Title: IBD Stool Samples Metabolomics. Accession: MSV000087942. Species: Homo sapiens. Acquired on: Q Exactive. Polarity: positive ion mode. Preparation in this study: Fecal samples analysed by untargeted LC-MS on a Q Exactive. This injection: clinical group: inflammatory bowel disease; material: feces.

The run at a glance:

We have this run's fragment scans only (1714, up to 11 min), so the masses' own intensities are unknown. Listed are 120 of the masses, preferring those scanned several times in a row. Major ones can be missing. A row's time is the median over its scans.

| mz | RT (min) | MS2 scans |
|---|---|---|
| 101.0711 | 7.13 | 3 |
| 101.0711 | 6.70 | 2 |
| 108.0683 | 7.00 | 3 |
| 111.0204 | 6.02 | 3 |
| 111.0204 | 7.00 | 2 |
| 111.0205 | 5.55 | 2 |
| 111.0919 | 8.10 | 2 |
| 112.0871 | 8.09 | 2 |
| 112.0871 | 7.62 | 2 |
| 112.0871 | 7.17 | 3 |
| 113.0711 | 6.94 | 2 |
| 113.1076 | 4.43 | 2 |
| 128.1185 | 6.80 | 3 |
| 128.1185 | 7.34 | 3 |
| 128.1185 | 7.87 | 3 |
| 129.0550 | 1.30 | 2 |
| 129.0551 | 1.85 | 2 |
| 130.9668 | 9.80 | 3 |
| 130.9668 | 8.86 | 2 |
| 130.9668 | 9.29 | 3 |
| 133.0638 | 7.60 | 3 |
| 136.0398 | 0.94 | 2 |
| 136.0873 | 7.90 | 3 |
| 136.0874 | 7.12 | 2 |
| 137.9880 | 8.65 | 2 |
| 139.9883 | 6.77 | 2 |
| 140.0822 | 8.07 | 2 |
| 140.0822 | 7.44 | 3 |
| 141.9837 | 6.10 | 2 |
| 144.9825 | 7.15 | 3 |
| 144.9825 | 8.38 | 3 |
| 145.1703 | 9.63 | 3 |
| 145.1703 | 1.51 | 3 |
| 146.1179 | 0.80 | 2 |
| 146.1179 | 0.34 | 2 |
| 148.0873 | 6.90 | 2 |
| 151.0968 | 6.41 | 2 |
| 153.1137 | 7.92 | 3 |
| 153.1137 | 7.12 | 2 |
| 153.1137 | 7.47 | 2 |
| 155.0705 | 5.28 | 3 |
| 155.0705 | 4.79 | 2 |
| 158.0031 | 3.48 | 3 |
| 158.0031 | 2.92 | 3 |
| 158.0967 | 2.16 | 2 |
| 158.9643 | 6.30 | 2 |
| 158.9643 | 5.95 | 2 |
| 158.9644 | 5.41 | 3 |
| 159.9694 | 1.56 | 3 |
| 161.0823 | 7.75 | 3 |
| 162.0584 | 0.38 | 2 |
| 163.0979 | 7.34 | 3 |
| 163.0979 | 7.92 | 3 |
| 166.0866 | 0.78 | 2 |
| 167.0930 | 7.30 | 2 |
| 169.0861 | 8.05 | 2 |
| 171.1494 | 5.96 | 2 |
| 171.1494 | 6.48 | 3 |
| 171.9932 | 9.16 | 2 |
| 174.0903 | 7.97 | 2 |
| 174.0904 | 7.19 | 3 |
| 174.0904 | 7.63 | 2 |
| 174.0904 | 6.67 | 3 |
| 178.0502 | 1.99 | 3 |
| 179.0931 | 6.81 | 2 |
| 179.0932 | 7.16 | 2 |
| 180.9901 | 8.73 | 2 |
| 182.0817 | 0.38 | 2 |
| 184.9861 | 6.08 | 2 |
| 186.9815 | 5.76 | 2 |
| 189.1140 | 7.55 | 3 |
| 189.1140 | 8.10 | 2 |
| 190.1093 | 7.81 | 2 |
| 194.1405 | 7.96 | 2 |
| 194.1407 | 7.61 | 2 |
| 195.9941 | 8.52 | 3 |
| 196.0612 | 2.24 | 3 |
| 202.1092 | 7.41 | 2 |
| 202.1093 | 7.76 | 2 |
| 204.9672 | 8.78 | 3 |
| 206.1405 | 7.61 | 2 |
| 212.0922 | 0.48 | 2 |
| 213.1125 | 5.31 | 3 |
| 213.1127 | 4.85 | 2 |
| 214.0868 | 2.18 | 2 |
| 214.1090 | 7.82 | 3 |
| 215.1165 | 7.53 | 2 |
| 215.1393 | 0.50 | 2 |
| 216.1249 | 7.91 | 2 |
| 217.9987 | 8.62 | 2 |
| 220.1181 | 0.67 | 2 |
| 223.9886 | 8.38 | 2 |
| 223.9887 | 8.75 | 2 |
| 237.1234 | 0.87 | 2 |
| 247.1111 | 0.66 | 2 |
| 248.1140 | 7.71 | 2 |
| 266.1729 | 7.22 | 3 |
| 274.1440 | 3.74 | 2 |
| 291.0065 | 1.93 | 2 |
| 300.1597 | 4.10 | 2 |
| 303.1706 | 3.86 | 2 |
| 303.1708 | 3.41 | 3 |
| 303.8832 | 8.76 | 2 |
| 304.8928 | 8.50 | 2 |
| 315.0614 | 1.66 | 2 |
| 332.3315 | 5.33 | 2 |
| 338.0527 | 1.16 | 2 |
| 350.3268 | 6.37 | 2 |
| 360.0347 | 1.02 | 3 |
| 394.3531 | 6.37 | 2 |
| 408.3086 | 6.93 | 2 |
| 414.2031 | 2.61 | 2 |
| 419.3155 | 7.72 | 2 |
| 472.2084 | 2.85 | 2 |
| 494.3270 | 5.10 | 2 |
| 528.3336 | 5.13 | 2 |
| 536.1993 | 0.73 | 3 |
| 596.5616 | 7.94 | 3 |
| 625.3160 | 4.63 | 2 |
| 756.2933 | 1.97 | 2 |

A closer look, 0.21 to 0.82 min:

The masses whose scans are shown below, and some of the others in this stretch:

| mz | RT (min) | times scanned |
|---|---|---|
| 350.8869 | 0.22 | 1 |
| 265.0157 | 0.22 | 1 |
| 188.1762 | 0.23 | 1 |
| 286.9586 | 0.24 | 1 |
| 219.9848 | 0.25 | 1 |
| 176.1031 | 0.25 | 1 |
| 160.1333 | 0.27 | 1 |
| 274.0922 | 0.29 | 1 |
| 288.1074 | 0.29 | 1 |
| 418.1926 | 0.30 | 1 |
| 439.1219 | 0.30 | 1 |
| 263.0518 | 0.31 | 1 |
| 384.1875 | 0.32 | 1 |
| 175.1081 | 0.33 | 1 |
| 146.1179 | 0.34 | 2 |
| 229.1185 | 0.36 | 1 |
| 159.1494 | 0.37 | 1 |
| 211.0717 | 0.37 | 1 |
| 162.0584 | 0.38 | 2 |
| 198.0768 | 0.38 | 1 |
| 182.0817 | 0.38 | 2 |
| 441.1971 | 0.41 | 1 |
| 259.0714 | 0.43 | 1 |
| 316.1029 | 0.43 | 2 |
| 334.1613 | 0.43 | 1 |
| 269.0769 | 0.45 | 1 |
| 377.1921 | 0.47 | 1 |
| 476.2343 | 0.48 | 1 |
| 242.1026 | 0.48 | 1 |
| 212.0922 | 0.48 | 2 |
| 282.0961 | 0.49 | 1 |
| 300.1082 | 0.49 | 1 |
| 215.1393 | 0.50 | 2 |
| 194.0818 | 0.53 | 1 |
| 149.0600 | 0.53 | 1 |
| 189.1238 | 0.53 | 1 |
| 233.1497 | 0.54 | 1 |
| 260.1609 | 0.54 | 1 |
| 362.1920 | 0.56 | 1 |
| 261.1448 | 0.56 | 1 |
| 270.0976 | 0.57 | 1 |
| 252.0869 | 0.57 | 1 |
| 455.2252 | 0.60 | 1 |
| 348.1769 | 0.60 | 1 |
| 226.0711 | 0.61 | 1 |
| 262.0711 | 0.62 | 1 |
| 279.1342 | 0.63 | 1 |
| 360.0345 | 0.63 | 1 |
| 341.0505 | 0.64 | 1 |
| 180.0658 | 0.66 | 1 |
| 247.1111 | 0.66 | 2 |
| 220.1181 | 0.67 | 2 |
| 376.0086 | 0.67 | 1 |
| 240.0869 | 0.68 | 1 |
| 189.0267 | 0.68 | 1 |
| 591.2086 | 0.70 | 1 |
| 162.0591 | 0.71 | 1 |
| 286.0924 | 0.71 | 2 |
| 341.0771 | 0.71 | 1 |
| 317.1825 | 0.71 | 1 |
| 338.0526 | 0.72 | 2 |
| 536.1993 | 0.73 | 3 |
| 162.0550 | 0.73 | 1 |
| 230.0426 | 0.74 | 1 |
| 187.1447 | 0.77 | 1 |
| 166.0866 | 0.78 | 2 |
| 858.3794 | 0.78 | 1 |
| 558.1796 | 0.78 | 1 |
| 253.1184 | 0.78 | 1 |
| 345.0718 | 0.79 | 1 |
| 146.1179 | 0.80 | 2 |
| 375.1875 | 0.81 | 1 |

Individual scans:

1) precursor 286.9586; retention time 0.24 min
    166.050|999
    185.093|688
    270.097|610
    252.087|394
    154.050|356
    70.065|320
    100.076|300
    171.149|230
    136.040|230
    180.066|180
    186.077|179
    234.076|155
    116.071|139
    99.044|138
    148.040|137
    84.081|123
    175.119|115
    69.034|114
Likely inorganic or metal-containing ion. This scan alone may not settle the call.

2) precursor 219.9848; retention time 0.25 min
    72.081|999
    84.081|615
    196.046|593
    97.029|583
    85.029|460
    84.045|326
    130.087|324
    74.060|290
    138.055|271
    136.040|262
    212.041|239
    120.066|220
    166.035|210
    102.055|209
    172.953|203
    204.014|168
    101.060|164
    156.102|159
No confident formula. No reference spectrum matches.

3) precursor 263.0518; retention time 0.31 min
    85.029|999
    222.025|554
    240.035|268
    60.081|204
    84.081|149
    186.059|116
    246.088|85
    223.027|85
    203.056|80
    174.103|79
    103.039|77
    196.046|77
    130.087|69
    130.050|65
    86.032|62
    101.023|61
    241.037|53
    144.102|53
Small ions: 130.050 C5H8NO3+, 103.039 C4H7O3+, 101.023 C4H5O3+, 85.029 C4H5O2+, 60.081 C3H10N+. Possible markers: 85.029 (the acylcarnitine marker). Candidate ion formulas, none certain: C8H11N2O8+, score 0.10. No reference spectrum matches.

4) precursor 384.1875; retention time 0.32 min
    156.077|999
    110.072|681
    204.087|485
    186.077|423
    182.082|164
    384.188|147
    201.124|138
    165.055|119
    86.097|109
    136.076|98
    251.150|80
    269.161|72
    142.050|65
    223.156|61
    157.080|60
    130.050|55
Likely formula C16H25N5O6 ([M+H]+, ion C16H26N5O6+). This scan alone may not settle the call.
Fragment ions: 86.097 C5H12N+; 110.072 C5H8N3+; 130.050 C5H8NO3+; 136.076 C8H10NO+; 142.050 C6H8NO3+; 156.077 C6H10N3O2+; 165.055 C9H9O3+; 182.082 C9H12NO3+; 186.077 C8H12NO4+; 201.124 C9H17N2O3+; 204.087 C8H14NO5+; 223.156 C11H19N4O+; 269.161 C12H21N4O3+; 384.188 precursor
Structure candidates for C16H25N5O6 [M+H]+, most likely first: CC(C)CC(NC(=O)C(N)Cc1cnc[nH]1)C(=O)NC(CC(=O)O)C(=O)O (0.08); CCC(C)C(NC(=O)C(N)Cc1cnc[nH]1)C(=O)NC(CC(=O)O)C(=O)O (0.04); other (0.88)

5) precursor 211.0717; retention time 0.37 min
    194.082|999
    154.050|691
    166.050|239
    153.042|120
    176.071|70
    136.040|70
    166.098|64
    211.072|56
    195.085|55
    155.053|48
Likely formula C9H10N2O4 ([M+H]+, ion C9H11N2O4+).
Fragment ions: 136.040 C7H6NO2+ (C2H5NO2 lost); 153.042 C7H7NO3+•; 154.050 C7H8NO3+ (C2H3NO lost); 166.050 C8H8NO3+ (CH3NO lost); 211.072 precursor
Structure candidates for C9H10N2O4 [M+H]+, most likely first: 3-[(2-aminoacetyl)amino]-4-hydroxybenzoic acid, NCC(=O)Nc1cc(C(=O)O)ccc1O (0.08); 5-[(2-aminoacetyl)amino]-2-hydroxybenzoic acid, NCC(=O)Nc1ccc(O)c(C(=O)O)c1 (0.03); other (0.89)

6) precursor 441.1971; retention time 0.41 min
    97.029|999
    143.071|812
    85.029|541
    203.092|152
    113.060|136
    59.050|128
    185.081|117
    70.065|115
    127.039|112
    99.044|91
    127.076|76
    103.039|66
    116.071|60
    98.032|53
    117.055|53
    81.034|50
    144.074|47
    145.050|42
Small ions: 143.071 C7H11O3+, 127.076 C7H11O2+, 127.039 C6H7O3+, 117.055 C5H9O3+, 116.071 C5H10NO2+, 113.060 C6H9O2+, 103.039 C4H7O3+, 99.044 C5H7O2+, 97.029 C5H5O2+, 85.029 C4H5O2+, 70.065 C4H8N+, 59.050 C3H7O+. No confident formula. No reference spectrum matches.

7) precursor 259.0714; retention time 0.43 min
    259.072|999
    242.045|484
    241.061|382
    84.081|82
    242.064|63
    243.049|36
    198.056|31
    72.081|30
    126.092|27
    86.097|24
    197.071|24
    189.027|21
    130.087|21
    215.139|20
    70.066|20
Likely formula C13H10N2O4 ([M+H]+, ion C13H11N2O4+).
Fragment ions: 197.071 C12H9N2O+ (CH2O3 lost); 198.056 C12H8NO2+ (CH3NO2 lost); 241.061 C13H9N2O3+ (H2O lost); 242.045 C13H8NO4+ (NH3 lost); 259.072 precursor

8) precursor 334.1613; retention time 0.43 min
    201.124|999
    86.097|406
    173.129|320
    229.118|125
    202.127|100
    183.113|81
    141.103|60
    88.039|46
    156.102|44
Likely formula C13H23N3O7 ([M+H]+, ion C13H24N3O7+).
Fragment ions: 86.097 C5H12N+; 88.039 C3H6NO2+; 141.103 C7H13N2O+; 156.102 C8H14NO2+; 173.129 C8H17N2O2+; 183.113 C9H15N2O2+; 201.124 C9H17N2O3+; 229.118 C10H17N2O4+

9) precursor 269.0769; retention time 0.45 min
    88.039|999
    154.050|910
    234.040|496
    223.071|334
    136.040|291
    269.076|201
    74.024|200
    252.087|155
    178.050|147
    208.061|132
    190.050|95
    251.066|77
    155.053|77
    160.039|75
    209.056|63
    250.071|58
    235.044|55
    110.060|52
Likely formula C11H12N2O6 ([M+H]+, ion C11H13N2O6+).
Fragment ions: 74.024 C2H4NO2+; 88.039 C3H6NO2+; 110.060 C6H8NO+; 136.040 C7H6NO2+; 154.050 C7H8NO3+; 160.039 C9H6NO2+; 178.050 C9H8NO3+ (C2H5NO3 lost); 190.050 C10H8NO3+ (CH5NO3 lost); 208.061 C10H10NO4+ (CH3NO2 lost); 209.056 C9H9N2O4+ (C2H4O2 lost); 223.071 C10H11N2O4+ (CH2O2 lost); 234.040 C11H8NO5+ (H2O + NH3 lost); 251.066 C11H11N2O5+ (H2O lost); 269.076 precursor
Structure candidates for C11H12N2O6 [M+H]+, most likely first: 3-[(2-amino-3-carboxypropanoyl)amino]-4-hydroxybenzoic acid, NC(CC(=O)O)C(=O)Nc1cc(C(=O)O)ccc1O (0.08); NC(CC(=O)O)C(=O)Nc1ccc(O)c(C(=O)O)c1 (0.04); NC(CC(=O)Nc1ccc(O)c(C(=O)O)c1)C(=O)O (in silico) (0.03); other (0.85)

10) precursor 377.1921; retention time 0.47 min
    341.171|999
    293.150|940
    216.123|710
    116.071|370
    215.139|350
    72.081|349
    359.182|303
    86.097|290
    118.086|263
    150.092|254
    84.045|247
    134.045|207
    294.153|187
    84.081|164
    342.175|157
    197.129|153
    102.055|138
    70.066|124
Likely formula C16H28N2O8 ([M+H]+, ion C16H29N2O8+). Class: Carboxylic acids and derivatives.
Fragment ions: 70.066 C4H8N+; 72.081 C4H10N+; 84.045 C4H6NO+; 84.081 C5H10N+; 86.097 C5H12N+; 102.055 C4H8NO2+; 116.071 C5H10NO2+; 118.086 C5H12NO2+; 134.045 C4H8NO4+; 150.092 C9H12NO+; 197.129 C10H17N2O2+; 215.139 C10H19N2O3+; 216.123 C10H18NO4+; 293.150 C15H21N2O4+; 341.171 C16H25N2O6+ (2 H2O lost); 359.182 C16H27N2O7+ (H2O lost)
Structure candidates for C16H28N2O8 [M+H]+, most likely first: CC(C)C(NCC(=O)C(O)C(O)C(O)CO)C(=O)N1CCCC1C(=O)O (in silico) (0.09); CC(C)C(NCC1(O)OC(CO)C(O)C1O)C(=O)N1CCCC1C(=O)O (in silico) (0.05); other (0.86)

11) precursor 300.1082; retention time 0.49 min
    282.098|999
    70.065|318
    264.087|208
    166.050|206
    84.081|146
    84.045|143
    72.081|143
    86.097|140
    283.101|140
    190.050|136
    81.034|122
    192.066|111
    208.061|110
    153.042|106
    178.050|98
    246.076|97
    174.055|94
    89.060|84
Likely formula C13H17NO7 ([M+H]+, ion C13H18NO7+). Class: Benzene and substituted derivatives.
Fragment ions: 70.065 C4H8N+; 72.081 C4H10N+; 81.034 C5H5O+; 84.045 C4H6NO+; 84.081 C5H10N+; 86.097 C5H12N+; 89.060 C4H9O2+; 153.042 C7H7NO3+•; 166.050 C8H8NO3+; 174.055 C10H8NO2+; 178.050 C9H8NO3+; 190.050 C10H8NO3+; 192.066 C10H10NO3+; 208.061 C10H10NO4+ (C3H8O3 lost); 246.076 C13H12NO4+ (3 H2O lost); 264.087 C13H14NO5+ (2 H2O lost); 282.098 C13H16NO6+ (H2O lost)

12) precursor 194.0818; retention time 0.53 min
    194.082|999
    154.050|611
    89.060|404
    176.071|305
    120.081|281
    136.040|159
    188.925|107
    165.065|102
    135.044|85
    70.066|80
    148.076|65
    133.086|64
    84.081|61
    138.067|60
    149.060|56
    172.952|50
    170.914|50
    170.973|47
Composition C10H12NO3+; not identified further.
Fragment ions: 70.066 C4H8N+; 89.060 C4H9O2+; 120.081 C8H10N+ (C2H2O3 lost); 135.044 C8H7O2+ (C2H5NO lost); 136.040 C7H6NO2+ (C3H6O lost); 148.076 C9H10NO+ (CH2O2 lost); 149.060 C9H9O2+ (CH3NO lost); 154.050 C7H8NO3+ (C3H4 lost); 176.071 C10H10NO2+ (H2O lost); 194.082 precursor

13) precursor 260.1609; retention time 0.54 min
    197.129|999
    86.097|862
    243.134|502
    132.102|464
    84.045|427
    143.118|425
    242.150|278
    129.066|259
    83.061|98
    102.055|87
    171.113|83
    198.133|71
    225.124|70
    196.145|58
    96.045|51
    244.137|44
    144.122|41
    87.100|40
Tentatively Gln-Leu, CC(C)CC(NC(=O)C(N)CCC(N)=O)C(=O)O or a related isomer (C11H21N3O4, [M+H]+).
Fragment ions: 83.061 C4H7N2+; 84.045 C4H6NO+; 86.097 C5H12N+; 96.045 C5H6NO+; 102.055 C4H8NO2+; 129.066 C5H9N2O2+; 132.102 C6H14NO2+; 143.118 C7H15N2O+; 171.113 C8H15N2O2+ (C3H7NO2 lost); 196.145 C10H18N3O+ (CH2O2 + H2O lost); 197.129 C10H17N2O2+ (CH5NO2 lost); 225.124 C11H17N2O3+ (H2O + NH3 lost); 242.150 C11H20N3O3+ (H2O lost); 243.134 C11H19N2O4+ (NH3 lost)

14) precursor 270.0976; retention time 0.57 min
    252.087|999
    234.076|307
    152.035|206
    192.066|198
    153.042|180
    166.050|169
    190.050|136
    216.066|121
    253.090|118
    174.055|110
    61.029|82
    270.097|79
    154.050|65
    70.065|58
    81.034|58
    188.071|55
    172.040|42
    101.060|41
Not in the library, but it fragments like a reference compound (O=C(O)c1ccc(O)c(NCC(O)C(O)CO)c1) offset by +12.0000 = +C. Ion C12H16NO6+, neutral C12H15NO6. Treat the relationship as a lead only.
Fragment ions: 61.029 C2H5O2+; 81.034 C5H5O+; 152.035 C7H6NO3+; 153.042 C7H7NO3+•; 154.050 C7H8NO3+; 166.050 C8H8NO3+; 172.040 C10H6NO2+; 174.055 C10H8NO2+; 188.071 C11H10NO2+; 190.050 C10H8NO3+; 192.066 C10H10NO3+ (C2H6O3 lost); 216.066 C12H10NO3+ (3 H2O lost); 234.076 C12H12NO4+ (2 H2O lost); 252.087 C12H14NO5+ (H2O lost); 270.097 precursor

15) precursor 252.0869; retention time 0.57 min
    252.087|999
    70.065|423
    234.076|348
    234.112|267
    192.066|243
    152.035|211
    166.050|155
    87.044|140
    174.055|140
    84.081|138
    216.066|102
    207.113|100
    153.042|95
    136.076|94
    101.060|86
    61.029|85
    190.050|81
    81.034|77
Composition C12H14NO5+; not identified further.
Fragment ions: 61.029 C2H5O2+; 70.065 C4H8N+; 81.034 C5H5O+; 84.081 C5H10N+; 87.044 C4H7O2+; 101.060 C5H9O2+; 136.076 C8H10NO+; 152.035 C7H6NO3+; 153.042 C7H7NO3+•; 166.050 C8H8NO3+ (C4H6O2 lost); 174.055 C10H8NO2+ (C2H6O3 lost); 190.050 C10H8NO3+ (C2H6O2 lost); 192.066 C10H10NO3+ (C2H4O2 lost); 216.066 C12H10NO3+ (2 H2O lost); 234.076 C12H12NO4+ (H2O lost); 252.087 precursor

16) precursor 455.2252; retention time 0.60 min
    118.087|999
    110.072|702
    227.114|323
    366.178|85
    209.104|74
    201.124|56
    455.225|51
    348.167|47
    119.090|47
Tentative composition C19H31N6O7+. Class: Polypeptides.
Fragment ions: 110.072 C5H8N3+; 118.087 C5H12NO2+; 201.124 C9H17N2O3+; 209.104 C9H13N4O2+; 227.114 C9H15N4O3+; 348.167 C16H22N5O4+; 366.178 C16H24N5O5+ (C3H7NO2 lost); 455.225 precursor

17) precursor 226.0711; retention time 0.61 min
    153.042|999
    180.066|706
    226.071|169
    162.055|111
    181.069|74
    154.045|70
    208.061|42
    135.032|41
Likely formula C10H11NO5 ([M+H]+, ion C10H12NO5+).
Fragment ions: 153.042 C7H7NO3+•; 162.055 C9H8NO2+ (CH2O2 + H2O lost); 180.066 C9H10NO3+ (CH2O2 lost); 208.061 C10H10NO4+ (H2O lost); 226.071 precursor

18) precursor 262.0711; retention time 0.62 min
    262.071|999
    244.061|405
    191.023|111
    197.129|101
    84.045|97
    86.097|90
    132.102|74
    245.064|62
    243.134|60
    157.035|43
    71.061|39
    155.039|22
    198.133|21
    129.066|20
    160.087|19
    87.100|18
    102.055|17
Tentative composition C13H12NO5+.
Fragment ions: 84.045 C4H6NO+; 191.023 C9H5NO4+•; 244.061 C13H10NO4+ (H2O lost); 262.071 precursor
Structure candidates for C13H11NO5 [M+H]+, most likely first: Oxolinic acid, CCn1cc(C(=O)O)c(=O)c2cc3c(cc21)OCO3 (0.36); other (0.64)

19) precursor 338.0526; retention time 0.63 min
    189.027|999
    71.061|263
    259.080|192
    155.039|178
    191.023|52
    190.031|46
[M+H]+ of C8H15N7O2S3: famotidine, NC(N)=Nc1nc(CSCCC(N)=NS(N)(=O)=O)cs1. Class: Azoles.
Fragment ions: 71.061 C3H7N2+; 155.039 C5H7N4S+ from *Cc1csc(N=C(N)N)n1; 189.027 C5H9N4S2+ from *SCc1csc(N=C(N)N)n1; 259.080 C8H15N6S2+ from *N=C(N)CCSCc1csc(N=C(N)N)n1
Structure candidates for C8H15N7O2S3 [M+H]+, most likely first: famotidine, NC(N)=Nc1nc(CSCCC(N)=NS(N)(=O)=O)cs1 (0.95); other (0.05)

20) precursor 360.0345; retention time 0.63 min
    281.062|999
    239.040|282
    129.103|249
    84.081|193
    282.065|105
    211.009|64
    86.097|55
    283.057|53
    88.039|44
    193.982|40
Comes out with scan 19, and the two masses fit one molecule, C8H15N7O2S3, as [M+H]+ there and [M+Na]+ here. [M+Na]+ of C8H15N7O2S3, probably famotidine, NC(N)=Nc1nc(CSCCC(N)=NS(N)(=O)=O)cs1.
Fragment ions: 88.039 C3H6NO2+; 193.982 C5H5N3NaS2+; 211.009 C5H8N4NaS2+; 239.040 C7H12N4NaS2+; 281.062 C8H14N6NaS2+ (HNO2S lost)
Structure candidates for C8H15N7O2S3 [M+Na]+, most likely first: famotidine, NC(N)=Nc1nc(CSCCC(N)=NS(N)(=O)=O)cs1 (0.78); other (0.22)

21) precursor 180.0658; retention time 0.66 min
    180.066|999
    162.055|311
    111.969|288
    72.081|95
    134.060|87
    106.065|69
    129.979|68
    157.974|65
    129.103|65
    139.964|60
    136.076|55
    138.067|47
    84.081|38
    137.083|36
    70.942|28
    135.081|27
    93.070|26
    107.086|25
Composition C9H10NO3+; not identified further. May be an in-source fragment.

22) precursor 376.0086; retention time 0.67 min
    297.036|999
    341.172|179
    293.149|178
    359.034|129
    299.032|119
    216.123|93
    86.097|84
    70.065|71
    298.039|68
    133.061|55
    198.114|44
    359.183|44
Comes out with scan 19, and together they fit one molecule, C8H15N7O2S3, as [M+H]+ there and [M+K]+ here. [M+K]+ of C8H15N7O2S3, probably famotidine, NC(N)=Nc1nc(CSCCC(N)=NS(N)(=O)=O)cs1. Another ion of the same compound would help confirm this.
Fragment ions: 70.065 C4H8N+; 297.036 C8H14KN6S2+ (HNO2S lost)

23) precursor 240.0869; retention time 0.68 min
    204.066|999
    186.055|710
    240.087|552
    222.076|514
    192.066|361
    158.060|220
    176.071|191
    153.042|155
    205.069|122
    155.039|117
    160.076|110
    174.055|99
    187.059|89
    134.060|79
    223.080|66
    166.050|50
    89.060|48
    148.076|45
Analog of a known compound (O=C(O)c1cccc(O)c1NCC(O)CO); mass difference +12.0000, +C. Formula C11H13NO5, [M+H]+. The link is tentative.
Fragment ions: 134.060 C8H8NO+; 148.076 C9H10NO+ (C2H4O4 lost); 158.060 C10H8NO+; 160.076 C10H10NO+ (CH4O4 lost); 166.050 C8H8NO3+ (C3H6O2 lost); 174.055 C10H8NO2+; 176.071 C10H10NO2+ (CH2O2 + H2O lost); 186.055 C11H8NO2+ (3 H2O lost); 192.066 C10H10NO3+ (CH4O2 lost); 204.066 C11H10NO3+ (2 H2O lost); 222.076 C11H12NO4+ (H2O lost); 240.087 precursor

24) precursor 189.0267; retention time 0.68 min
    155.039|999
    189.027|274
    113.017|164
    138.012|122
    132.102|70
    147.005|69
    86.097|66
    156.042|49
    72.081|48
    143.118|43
Likely formula C5H8N4S2 ([M+H]+, ion C5H9N4S2+).
Fragment ions: 113.017 C4H5N2S+ (CH4N2S lost); 138.012 C5H4N3S+; 147.005 C4H7N2S2+ (CH2N2 lost); 155.039 C5H7N4S+ (H2S lost); 189.027 precursor
Structure candidates for C5H8N4S2 [M+H]+, most likely first: 2-[4-(sulfanylmethyl)-1,3-thiazol-2-yl]guanidine, NC(N)=Nc1nc(CS)cs1 (0.45); other (0.55)

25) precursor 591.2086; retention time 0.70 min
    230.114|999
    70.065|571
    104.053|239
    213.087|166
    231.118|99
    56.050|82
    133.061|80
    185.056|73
Composition C22H35N6O11S+; not identified further.
Fragment ions: 56.050 C3H6N+; 70.065 C4H8N+; 104.053 C4H10NS+; 133.061 C4H9N2O3+; 185.056 C7H9N2O4+; 213.087 C9H13N2O4+; 230.114 C9H16N3O4+

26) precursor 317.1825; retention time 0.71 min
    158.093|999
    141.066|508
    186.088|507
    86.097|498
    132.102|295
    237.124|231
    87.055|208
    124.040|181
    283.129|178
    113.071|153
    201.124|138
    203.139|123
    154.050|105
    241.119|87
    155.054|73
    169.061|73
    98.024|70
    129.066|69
Likely formula C13H24N4O5 ([M+H]+, ion C13H25N4O5+). Class: Polypeptides.
Fragment ions: 86.097 C5H12N+; 87.055 C3H7N2O+; 98.024 C4H4NO2+; 113.071 C5H9N2O+; 124.040 C6H6NO2+; 129.066 C5H9N2O2+; 132.102 C6H14NO2+; 141.066 C6H9N2O2+; 154.050 C7H8NO3+; 158.093 C6H12N3O2+; 169.061 C7H9N2O3+; 186.088 C7H12N3O3+; 201.124 C9H17N2O3+; 203.139 C9H19N2O3+; 237.124 C12H17N2O3+; 241.119 C11H17N2O4+ (C2H8N2O lost)
Structure candidates for C13H24N4O5 [M+H]+, most likely first: Asn-Ala-Leu, CC(C)CC(NC(=O)C(C)NC(=O)C(N)CC(N)=O)C(=O)O (0.19); Asn-Ala-Ile, CCC(C)C(NC(=O)C(C)NC(=O)C(N)CC(N)=O)C(=O)O (0.11); other (0.70)

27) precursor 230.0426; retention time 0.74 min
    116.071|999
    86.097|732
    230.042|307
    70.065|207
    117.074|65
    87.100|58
Composition C10H9NNaO4+; not identified further. Another ion of the same compound would help confirm this. Some main peaks are unassigned, so the spectrum may be mixed.

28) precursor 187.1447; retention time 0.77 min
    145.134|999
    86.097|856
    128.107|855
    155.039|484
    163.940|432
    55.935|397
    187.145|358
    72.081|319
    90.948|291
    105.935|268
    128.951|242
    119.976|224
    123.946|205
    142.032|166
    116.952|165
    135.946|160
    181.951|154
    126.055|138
[M+H]+ of C9H18N2O2: N-(5-acetamidopentyl)acetamide, CC(=O)NCCCCCNC(C)=O. Some main peaks are unassigned, so the spectrum may be mixed.

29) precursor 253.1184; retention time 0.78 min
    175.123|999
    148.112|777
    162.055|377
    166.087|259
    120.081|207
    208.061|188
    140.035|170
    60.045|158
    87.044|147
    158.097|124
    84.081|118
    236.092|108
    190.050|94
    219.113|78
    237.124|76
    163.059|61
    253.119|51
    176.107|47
Tentative composition C12H17N2O4+.
Fragment ions: 60.045 C2H6NO+; 84.081 C5H10N+; 87.044 C4H7O2+; 120.081 C8H10N+; 140.035 C6H6NO3+; 148.112 C10H14N+; 158.097 C11H12N+ (CH5NO4 lost); 162.055 C9H8NO2+ (C3H9NO2 lost); 166.087 C9H12NO2+ (C3H5NO2 lost); 175.123 C11H15N2+ (CH2O4 lost); 176.107 C11H14NO+ (CH3NO3 lost); 190.050 C10H8NO3+; 208.061 C10H10NO4+ (C2H7N lost); 236.092 C12H14NO4+ (NH3 lost); 253.119 precursor

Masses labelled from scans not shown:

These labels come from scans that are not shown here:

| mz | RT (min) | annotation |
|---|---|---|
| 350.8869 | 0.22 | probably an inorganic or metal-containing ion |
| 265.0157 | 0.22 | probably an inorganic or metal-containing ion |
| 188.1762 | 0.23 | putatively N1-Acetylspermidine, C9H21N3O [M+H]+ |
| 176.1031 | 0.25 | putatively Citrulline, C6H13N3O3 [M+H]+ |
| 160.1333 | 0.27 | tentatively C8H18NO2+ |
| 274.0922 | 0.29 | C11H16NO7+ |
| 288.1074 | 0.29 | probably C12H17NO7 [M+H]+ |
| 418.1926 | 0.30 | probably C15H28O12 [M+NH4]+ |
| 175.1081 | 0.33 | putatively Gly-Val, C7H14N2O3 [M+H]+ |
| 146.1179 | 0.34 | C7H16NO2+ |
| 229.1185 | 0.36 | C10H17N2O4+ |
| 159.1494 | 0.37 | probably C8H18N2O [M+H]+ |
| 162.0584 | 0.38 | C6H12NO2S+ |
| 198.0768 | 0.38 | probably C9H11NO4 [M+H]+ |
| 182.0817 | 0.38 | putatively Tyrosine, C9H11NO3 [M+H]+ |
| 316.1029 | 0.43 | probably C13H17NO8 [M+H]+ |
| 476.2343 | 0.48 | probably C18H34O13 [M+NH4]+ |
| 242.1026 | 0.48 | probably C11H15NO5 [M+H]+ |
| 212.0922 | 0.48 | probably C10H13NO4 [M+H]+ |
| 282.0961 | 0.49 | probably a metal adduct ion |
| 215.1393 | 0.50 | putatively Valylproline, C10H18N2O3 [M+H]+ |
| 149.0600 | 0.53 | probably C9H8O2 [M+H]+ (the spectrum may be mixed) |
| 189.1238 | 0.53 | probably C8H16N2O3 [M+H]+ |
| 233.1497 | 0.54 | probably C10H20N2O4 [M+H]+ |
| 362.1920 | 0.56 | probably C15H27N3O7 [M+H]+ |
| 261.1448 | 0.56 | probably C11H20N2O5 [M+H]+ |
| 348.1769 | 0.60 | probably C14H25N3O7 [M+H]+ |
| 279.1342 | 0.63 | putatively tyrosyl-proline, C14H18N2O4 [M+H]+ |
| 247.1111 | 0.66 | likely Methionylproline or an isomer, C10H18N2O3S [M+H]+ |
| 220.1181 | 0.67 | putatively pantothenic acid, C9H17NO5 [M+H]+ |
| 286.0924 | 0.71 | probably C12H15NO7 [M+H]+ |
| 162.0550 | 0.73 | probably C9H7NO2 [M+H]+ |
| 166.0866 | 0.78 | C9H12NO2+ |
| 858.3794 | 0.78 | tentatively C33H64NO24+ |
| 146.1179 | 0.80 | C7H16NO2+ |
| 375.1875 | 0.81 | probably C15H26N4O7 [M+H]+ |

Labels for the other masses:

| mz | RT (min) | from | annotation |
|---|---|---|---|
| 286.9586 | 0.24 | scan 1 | probably an inorganic or metal-containing ion |
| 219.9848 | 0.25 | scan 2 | no label |
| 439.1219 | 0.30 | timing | probably [M+K]+ of the molecule that gives 418.1926 (C15H28O12) |
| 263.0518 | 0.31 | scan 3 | no label |
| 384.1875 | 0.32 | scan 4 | probably C16H25N5O6 [M+H]+ |
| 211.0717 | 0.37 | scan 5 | probably C9H10N2O4 [M+H]+ |
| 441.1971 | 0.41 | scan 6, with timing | probably [M+H-H2O]+ of the molecule that gives 476.2343 (C18H34O13) |
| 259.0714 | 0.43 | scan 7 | probably C13H10N2O4 [M+H]+ |
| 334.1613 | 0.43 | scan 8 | probably C13H23N3O7 [M+H]+ |
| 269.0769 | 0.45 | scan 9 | probably C11H12N2O6 [M+H]+ |
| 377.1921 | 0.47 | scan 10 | probably C16H28N2O8 [M+H]+ |
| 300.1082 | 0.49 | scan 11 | probably C13H17NO7 [M+H]+ |
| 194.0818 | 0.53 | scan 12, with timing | probably [M+H-H2O]+ of the molecule that gives 212.0922 (C10H13NO4) |
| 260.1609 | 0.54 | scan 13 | tentatively Gln-Leu or an isomer, C11H21N3O4 [M+H]+ |
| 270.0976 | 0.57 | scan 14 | C12H16NO6+ |
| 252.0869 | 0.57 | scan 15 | C12H14NO5+ |
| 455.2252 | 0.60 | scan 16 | tentatively C19H31N6O7+ |
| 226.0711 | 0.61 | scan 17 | probably C10H11NO5 [M+H]+ |
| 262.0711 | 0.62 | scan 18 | tentatively C13H12NO5+ |
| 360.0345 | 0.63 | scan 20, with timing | probably [M+Na]+ of the molecule that gives 338.0526 (famotidine) |
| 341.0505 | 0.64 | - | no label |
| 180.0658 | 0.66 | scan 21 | probably C9H10NO3+ |
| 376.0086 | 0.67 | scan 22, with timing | probably [M+K]+ of the molecule that gives 338.0526 (famotidine) |
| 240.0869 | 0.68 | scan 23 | probably C11H13NO5 [M+H]+ |
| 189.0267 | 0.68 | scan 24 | probably C5H8N4S2 [M+H]+ |
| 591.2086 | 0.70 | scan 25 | C22H35N6O11S+ |
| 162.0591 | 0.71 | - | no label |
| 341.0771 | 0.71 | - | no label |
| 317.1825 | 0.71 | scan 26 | probably C13H24N4O5 [M+H]+ |
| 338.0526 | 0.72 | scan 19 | famotidine, C8H15N7O2S3 [M+H]+ |
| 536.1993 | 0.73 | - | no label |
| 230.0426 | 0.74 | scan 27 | probably C10H9NNaO4+ (the spectrum may be mixed) |
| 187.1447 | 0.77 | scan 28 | likely N-(5-acetamidopentyl)acetamide, C9H18N2O2 [M+H]+ (the spectrum may be mixed) |
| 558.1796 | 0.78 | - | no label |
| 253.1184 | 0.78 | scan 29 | tentatively C12H17N2O4+ |
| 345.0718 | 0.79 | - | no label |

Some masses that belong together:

- At 0.30 min, 2 masses probably come from one molecule, C15H28O12: 418.1926 [M+NH4]+ and 439.1219 [M+K]+.
- At 0.48 min, 2 masses probably come from one molecule, C18H34O13: 476.2343 [M+NH4]+ and 441.1971 [M+H-H2O]+.
- At 0.48 min, 2 masses probably come from one molecule, C10H13NO4: 212.0922 [M+H]+ and 194.0818 [M+H-H2O]+.
- At 0.72 min, 3 masses probably come from one molecule, famotidine (C8H15N7O2S3): 338.0526 [M+H]+, 360.0345 [M+Na]+ and 376.0086 [M+K]+.